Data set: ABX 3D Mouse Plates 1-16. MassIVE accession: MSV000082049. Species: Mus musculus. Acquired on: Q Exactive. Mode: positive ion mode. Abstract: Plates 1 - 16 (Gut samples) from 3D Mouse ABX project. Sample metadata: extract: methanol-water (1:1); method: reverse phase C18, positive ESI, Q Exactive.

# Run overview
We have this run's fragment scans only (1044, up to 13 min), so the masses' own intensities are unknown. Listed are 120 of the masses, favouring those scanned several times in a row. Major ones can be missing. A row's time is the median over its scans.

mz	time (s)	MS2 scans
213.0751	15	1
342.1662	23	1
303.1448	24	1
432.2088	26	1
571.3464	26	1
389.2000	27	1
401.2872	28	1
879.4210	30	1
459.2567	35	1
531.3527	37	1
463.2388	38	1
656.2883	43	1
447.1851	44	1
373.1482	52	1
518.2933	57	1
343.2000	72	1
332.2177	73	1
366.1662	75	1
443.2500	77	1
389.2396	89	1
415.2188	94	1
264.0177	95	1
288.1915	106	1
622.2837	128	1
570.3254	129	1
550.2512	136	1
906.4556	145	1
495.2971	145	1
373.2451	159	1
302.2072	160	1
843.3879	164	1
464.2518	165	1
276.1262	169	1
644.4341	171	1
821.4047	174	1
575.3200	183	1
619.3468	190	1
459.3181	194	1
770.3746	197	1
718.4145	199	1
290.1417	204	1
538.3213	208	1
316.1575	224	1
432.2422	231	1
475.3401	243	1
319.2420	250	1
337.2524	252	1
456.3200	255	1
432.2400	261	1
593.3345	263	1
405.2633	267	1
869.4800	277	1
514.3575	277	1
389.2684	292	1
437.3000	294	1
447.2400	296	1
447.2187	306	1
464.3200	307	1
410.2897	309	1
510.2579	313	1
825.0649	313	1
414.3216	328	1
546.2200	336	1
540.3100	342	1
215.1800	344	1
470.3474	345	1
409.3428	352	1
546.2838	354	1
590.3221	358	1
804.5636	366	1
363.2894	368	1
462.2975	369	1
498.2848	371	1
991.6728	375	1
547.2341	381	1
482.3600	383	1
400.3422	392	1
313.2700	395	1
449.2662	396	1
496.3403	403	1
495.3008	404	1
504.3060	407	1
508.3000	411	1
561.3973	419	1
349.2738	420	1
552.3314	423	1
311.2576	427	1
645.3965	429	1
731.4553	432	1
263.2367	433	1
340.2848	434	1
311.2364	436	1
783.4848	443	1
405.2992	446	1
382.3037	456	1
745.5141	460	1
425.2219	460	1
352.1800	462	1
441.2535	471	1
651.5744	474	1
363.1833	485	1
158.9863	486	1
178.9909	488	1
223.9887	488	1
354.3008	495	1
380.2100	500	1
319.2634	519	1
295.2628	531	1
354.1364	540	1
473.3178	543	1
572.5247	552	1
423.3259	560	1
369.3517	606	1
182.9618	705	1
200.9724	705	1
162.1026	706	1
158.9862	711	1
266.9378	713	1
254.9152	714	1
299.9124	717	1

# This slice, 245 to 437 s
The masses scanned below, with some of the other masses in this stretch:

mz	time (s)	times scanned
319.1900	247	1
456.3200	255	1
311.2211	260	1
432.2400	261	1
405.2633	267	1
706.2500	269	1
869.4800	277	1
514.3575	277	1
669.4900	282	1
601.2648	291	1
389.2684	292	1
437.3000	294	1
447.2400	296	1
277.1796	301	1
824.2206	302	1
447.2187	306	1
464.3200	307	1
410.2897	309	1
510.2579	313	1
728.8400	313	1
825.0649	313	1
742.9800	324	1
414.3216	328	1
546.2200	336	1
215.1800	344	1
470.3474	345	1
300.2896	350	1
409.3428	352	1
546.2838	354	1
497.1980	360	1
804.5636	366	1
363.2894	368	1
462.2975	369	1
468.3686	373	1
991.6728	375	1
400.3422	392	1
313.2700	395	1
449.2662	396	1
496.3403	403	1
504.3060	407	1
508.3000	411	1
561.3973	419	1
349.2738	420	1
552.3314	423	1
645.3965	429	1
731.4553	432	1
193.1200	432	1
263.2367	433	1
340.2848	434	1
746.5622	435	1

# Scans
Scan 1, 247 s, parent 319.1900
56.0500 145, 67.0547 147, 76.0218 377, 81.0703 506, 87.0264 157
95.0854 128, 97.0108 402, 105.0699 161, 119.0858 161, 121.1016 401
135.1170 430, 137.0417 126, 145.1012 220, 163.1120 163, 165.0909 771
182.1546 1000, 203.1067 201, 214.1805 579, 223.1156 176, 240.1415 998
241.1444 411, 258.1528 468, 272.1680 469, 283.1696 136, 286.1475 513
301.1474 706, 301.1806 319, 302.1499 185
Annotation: Tentative composition C19H27O4+.

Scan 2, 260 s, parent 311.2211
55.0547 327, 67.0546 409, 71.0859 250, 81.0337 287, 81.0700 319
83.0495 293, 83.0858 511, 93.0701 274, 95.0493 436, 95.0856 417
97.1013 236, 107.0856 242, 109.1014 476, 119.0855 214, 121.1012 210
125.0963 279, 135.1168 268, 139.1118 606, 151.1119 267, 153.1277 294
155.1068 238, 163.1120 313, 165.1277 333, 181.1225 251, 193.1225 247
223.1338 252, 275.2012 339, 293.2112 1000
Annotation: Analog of FA 18:3;O; mass difference +15.9949, +O. That gives C18H30O4 ([M+H]+). The scaffold is a hypothesis.
Fragment ions:
- 55.0547 C4H7+
- 67.0546 C5H7+
- 71.0859 C5H11+
- 81.0337 C5H5O+
- 81.0700 C6H9+
- 83.0495 C5H7O+
- 83.0858 C6H11+
- 93.0701 C7H9+
- 95.0493 C6H7O+
- 95.0856 C7H11+
- 97.1013 C7H13+
- 107.0856 C8H11+
- 109.1014 C8H13+
- 119.0855 C9H11+
- 121.1012 C9H13+
- 125.0963 C8H13O+
- 135.1168 C10H15+
- 139.1118 C9H15O+
- 151.1119 C10H15O+
- 153.1277 C10H17O+
- 163.1120 C11H15O+
- 165.1277 C11H17O+
- 181.1225 C11H17O2+
- 293.2112 C18H29O3+ (H2O lost)

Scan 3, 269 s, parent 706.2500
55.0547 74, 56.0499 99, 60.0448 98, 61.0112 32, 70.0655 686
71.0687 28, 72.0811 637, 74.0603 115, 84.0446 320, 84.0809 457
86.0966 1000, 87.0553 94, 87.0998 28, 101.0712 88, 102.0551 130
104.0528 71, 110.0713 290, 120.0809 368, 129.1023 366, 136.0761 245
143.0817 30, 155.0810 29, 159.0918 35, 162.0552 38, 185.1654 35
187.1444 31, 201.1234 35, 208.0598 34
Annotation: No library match. Tentative formulas, best first: C25H44N3O20+ 0.15. Low-mass fragments fit 136.0761 C8H10NO+, 129.1023 C6H13N2O+, 120.0809 C8H10N+, 110.0713 C5H8N3+, 102.0551 C4H8NO2+, 101.0712 C4H9N2O+, 87.0553 C3H7N2O+, 86.0966 C5H12N+, 84.0809 C5H10N+, 84.0446 C4H6NO+, 74.0603 C3H8NO+, 72.0811 C4H10N+, 70.0655 C4H8N+, 60.0448 C2H6NO+, 56.0499 C3H6N+, 55.0547 C4H7+.

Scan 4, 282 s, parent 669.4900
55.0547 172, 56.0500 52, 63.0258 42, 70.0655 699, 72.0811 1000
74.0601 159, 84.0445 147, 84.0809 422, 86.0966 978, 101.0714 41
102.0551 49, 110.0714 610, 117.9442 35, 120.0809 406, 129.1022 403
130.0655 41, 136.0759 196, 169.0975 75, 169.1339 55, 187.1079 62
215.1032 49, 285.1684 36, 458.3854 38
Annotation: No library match. Tentative formulas, best first: C34H65N6O7+ 0.30. Low-mass fragments fit 169.1339 C9H17N2O+, 169.0975 C8H13N2O2+, 136.0759 C8H10NO+, 129.1022 C6H13N2O+, 120.0809 C8H10N+, 110.0714 C5H8N3+, 86.0966 C5H12N+, 84.0809 C5H10N+, 84.0445 C4H6NO+, 74.0601 C3H8NO+, 72.0811 C4H10N+, 70.0655 C4H8N+, 56.0500 C3H6N+, 55.0547 C4H7+.

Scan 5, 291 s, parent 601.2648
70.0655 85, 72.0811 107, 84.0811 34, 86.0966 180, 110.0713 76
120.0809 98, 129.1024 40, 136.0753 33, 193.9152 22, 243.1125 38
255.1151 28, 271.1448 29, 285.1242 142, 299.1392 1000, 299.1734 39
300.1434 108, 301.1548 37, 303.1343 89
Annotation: The ion is C33H37N4O7+. Estimated probability 0.95. Likely class: Tetrapyrroles and derivatives.
Fragment ions:
- 70.0655 C4H8N+
- 72.0811 C4H10N+
- 86.0966 C5H12N+
- 110.0713 C5H8N3+
- 120.0809 C8H10N+
- 129.1024 C6H13N2O+
- 285.1242 C16H17N2O3+
- 299.1392 C17H19N2O3+
- 303.1343 C16H19N2O4+

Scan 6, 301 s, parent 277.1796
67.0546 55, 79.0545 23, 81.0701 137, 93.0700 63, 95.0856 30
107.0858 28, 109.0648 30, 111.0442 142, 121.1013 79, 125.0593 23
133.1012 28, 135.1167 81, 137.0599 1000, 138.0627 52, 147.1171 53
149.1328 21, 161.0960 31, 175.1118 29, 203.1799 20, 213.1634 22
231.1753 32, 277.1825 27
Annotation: The ion is C17H25O3+. Estimated probability 1.00.
Fragment ions:
- 67.0546 C5H7+
- 81.0701 C6H9+
- 93.0700 C7H9+
- 111.0442 C6H7O2+
- 121.1013 C9H13+
- 135.1167 C10H15+
- 137.0599 C8H9O2+
- 147.1171 C11H15+
- 277.1825 C17H25O3+ precursor

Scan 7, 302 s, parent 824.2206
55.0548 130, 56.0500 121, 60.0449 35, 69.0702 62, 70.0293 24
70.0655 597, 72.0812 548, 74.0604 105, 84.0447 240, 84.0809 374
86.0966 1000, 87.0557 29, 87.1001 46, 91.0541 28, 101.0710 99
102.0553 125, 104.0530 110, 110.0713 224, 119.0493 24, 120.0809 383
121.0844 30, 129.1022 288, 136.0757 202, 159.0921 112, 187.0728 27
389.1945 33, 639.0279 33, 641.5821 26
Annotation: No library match. No formula scored well. Low-mass fragments fit 159.0921 C10H11N2+, 136.0757 C8H10NO+, 129.1022 C6H13N2O+, 120.0809 C8H10N+, 110.0713 C5H8N3+, 102.0553 C4H8NO2+, 101.0710 C4H9N2O+, 86.0966 C5H12N+, 84.0809 C5H10N+, 84.0447 C4H6NO+, 74.0604 C3H8NO+, 72.0812 C4H10N+, 70.0655 C4H8N+, 69.0702 C5H9+, 56.0500 C3H6N+, 55.0548 C4H7+.

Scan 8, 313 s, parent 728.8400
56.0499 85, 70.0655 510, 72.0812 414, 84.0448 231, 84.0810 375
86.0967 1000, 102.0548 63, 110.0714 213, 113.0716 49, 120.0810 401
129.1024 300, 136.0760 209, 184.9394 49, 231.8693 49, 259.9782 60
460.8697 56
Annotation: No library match. No formula scored well. Low-mass fragments fit 136.0760 C8H10NO+, 129.1024 C6H13N2O+, 120.0810 C8H10N+, 110.0714 C5H8N3+, 102.0548 C4H8NO2+, 86.0967 C5H12N+, 84.0810 C5H10N+, 84.0448 C4H6NO+, 72.0812 C4H10N+, 70.0655 C4H8N+, 56.0499 C3H6N+.

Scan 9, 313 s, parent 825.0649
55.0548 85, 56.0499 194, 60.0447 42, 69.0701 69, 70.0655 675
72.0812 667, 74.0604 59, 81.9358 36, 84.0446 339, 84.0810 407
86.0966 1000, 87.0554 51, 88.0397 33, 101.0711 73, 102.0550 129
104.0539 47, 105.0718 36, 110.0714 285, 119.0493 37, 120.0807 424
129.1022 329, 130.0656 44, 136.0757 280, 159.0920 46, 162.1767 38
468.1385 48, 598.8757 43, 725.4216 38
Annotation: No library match. No formula scored well. Low-mass fragments fit 136.0757 C8H10NO+, 129.1022 C6H13N2O+, 120.0807 C8H10N+, 110.0714 C5H8N3+, 102.0550 C4H8NO2+, 101.0711 C4H9N2O+, 87.0554 C3H7N2O+, 86.0966 C5H12N+, 84.0810 C5H10N+, 84.0446 C4H6NO+, 74.0604 C3H8NO+, 72.0812 C4H10N+, 70.0655 C4H8N+, 69.0701 C5H9+, 56.0499 C3H6N+, 55.0548 C4H7+.

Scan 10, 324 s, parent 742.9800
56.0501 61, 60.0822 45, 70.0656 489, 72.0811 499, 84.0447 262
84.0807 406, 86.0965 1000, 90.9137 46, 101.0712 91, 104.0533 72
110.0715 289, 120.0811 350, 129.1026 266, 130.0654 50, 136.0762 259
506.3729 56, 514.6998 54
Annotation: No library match. No formula scored well. Low-mass fragments fit 136.0762 C8H10NO+, 129.1026 C6H13N2O+, 120.0811 C8H10N+, 110.0715 C5H8N3+, 101.0712 C4H9N2O+, 86.0965 C5H12N+, 84.0807 C5H10N+, 84.0447 C4H6NO+, 72.0811 C4H10N+, 70.0656 C4H8N+, 56.0501 C3H6N+.

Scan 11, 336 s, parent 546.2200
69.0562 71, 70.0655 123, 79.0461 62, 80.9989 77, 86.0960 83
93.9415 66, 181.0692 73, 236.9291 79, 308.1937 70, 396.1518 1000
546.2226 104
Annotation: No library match. No formula scored well. Low-mass fragments fit 86.0960 C5H12N+, 70.0655 C4H8N+.

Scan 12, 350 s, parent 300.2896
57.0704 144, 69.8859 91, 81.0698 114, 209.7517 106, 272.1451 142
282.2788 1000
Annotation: C18H38NO2+; most likely C18H37NO2 as [M+H]+. No structure assigned. Estimated probability 0.71.
Chance of each structure for C18H37NO2 [M+H]+:
- 3-dehydro-sphinganine, CCCCCCCCCCCCCCCC(=O)C(N)CO: 16%
- 11-(heptylamino)undecanoic acid, CCCCCCCNCCCCCCCCCCC(=O)O: 3%
- something else: 81%
Fragment ions:
- 57.0704 C4H9+
- 81.0698 C6H9+
- 282.2788 C18H36NO+ (H2O lost)

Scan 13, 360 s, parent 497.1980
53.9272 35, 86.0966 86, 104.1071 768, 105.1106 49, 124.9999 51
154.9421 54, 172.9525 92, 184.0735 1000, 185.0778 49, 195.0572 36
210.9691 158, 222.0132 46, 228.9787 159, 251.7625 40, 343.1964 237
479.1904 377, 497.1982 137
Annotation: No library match. No formula scored well. Low-mass fragments fit 104.1071 C5H14NO+, 86.0966 C5H12N+.

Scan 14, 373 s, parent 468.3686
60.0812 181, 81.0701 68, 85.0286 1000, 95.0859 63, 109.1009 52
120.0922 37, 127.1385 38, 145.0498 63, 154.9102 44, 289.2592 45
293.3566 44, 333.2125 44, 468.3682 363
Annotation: Fragments are those of a acylcarnitine. Mass fits CAR 20:2;O, C27H49NO5, as [M+H]+. Only the carbons, unsaturation and extra oxygens of the chain are known.
Fragment ions:
- 60.0812 C3H10N+
- 81.0701 C6H9+
- 85.0286 C4H5O2+
- 95.0859 C7H11+
- 109.1009 C8H13+
- 145.0498 C6H9O4+
- 468.3682 C27H50NO5+ precursor

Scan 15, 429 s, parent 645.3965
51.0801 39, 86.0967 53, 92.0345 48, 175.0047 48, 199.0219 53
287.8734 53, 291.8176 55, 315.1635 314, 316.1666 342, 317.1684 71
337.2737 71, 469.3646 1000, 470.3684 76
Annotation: C35H58NaO9+; most likely C35H58O9 as [M+Na]+. No structure assigned. Estimated probability 0.92.
Fragment ions:
- 199.0219 C6H8NaO6+
- 316.1666 C19H24O4+•
- 337.2737 C21H37O3+
- 469.3646 C29H50NaO3+

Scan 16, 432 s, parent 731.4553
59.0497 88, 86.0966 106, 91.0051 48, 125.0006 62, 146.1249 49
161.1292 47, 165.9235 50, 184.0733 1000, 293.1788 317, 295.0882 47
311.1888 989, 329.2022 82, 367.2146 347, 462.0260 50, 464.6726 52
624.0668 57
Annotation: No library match. No formula scored well. Low-mass fragments fit 86.0966 C5H12N+, 59.0497 C3H7O+.

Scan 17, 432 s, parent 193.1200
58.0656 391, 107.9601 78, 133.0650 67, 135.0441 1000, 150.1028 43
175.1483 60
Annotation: C12H17O2+; most likely C12H16O2 as [M+H]+. No structure assigned. Estimated probability 0.83.
Chance of each structure for C12H16O2 [M+H]+:
- Benzyl isovalerate, CC(C)CC(=O)OCc1ccccc1: 23%
- cyclododeca-3,11-diene-1,2-dione, O=C1C=CCCCCCCC=CC1=O: 8%
- [(3R)-4-ethenylideneoct-1-yn-3-yl] acetate, C#CC(OC(C)=O)C(=C=C)CCCC: 3%
- something else: 66%
Fragment ions:
- 133.0650 C9H9O+ (C3H8O lost)
- 135.0441 C8H7O2+ (C4H10 lost)

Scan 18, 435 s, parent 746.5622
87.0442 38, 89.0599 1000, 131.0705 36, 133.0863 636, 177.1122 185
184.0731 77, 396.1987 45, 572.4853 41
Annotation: C37H80NO13+; most likely C37H76O13 as [M+NH4]+. No structure assigned. Estimated probability 0.89. Likely class: Organooxygen compounds.
Chance of each structure for C37H76O13 [M+NH4]+:
- CCCCCCCCCCCCCOCCOCCOCCOCCOCCOCCOCCOCCOCCOCCOCCOCCO: 46%
- CC(C)CCCCCCCCCCOCCOCCOCCOCCOCCOCCOCCOCCOCCOCCOCCOCCO: 4%
- something else: 50%
Fragment ions:
- 89.0599 C4H9O2+
- 133.0863 C6H13O3+
- 177.1122 C8H17O4+

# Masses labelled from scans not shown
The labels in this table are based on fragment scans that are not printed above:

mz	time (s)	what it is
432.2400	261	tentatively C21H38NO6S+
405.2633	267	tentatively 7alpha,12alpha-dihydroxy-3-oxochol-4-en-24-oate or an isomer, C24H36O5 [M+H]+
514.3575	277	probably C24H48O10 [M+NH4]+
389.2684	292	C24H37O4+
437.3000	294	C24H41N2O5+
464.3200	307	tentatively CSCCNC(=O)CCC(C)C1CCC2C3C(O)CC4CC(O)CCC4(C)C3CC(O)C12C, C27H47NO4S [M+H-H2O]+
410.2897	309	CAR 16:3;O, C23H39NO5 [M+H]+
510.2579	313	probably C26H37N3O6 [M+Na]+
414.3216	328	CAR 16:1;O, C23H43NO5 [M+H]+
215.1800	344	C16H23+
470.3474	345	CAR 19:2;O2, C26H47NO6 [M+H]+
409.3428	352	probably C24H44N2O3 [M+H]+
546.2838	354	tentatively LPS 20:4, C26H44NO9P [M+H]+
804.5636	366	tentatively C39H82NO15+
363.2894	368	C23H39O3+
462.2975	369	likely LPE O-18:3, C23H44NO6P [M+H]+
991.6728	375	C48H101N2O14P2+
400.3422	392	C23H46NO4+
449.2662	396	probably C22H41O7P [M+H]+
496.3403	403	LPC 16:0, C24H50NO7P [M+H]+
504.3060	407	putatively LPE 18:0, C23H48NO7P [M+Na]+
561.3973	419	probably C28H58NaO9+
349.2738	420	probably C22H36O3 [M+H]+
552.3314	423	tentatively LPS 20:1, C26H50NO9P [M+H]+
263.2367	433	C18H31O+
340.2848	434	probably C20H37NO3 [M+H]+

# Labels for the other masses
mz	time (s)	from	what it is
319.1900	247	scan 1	tentatively C19H27O4+
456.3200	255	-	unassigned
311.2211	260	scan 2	probably C18H30O4 [M+H]+
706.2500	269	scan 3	unassigned
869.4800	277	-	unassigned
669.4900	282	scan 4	unassigned
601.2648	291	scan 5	C33H37N4O7+
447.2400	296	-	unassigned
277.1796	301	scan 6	C17H25O3+
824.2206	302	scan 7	unassigned
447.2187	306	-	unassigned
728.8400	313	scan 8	unassigned
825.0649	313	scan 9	unassigned
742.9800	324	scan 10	unassigned
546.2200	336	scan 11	unassigned
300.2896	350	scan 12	probably C18H37NO2 [M+H]+
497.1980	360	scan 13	unassigned
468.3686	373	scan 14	CAR 20:2;O, C27H49NO5 [M+H]+
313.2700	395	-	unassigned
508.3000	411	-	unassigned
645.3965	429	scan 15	probably C35H58O9 [M+Na]+
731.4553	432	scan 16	unassigned
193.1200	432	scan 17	probably C12H16O2 [M+H]+
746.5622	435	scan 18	probably C37H76O13 [M+NH4]+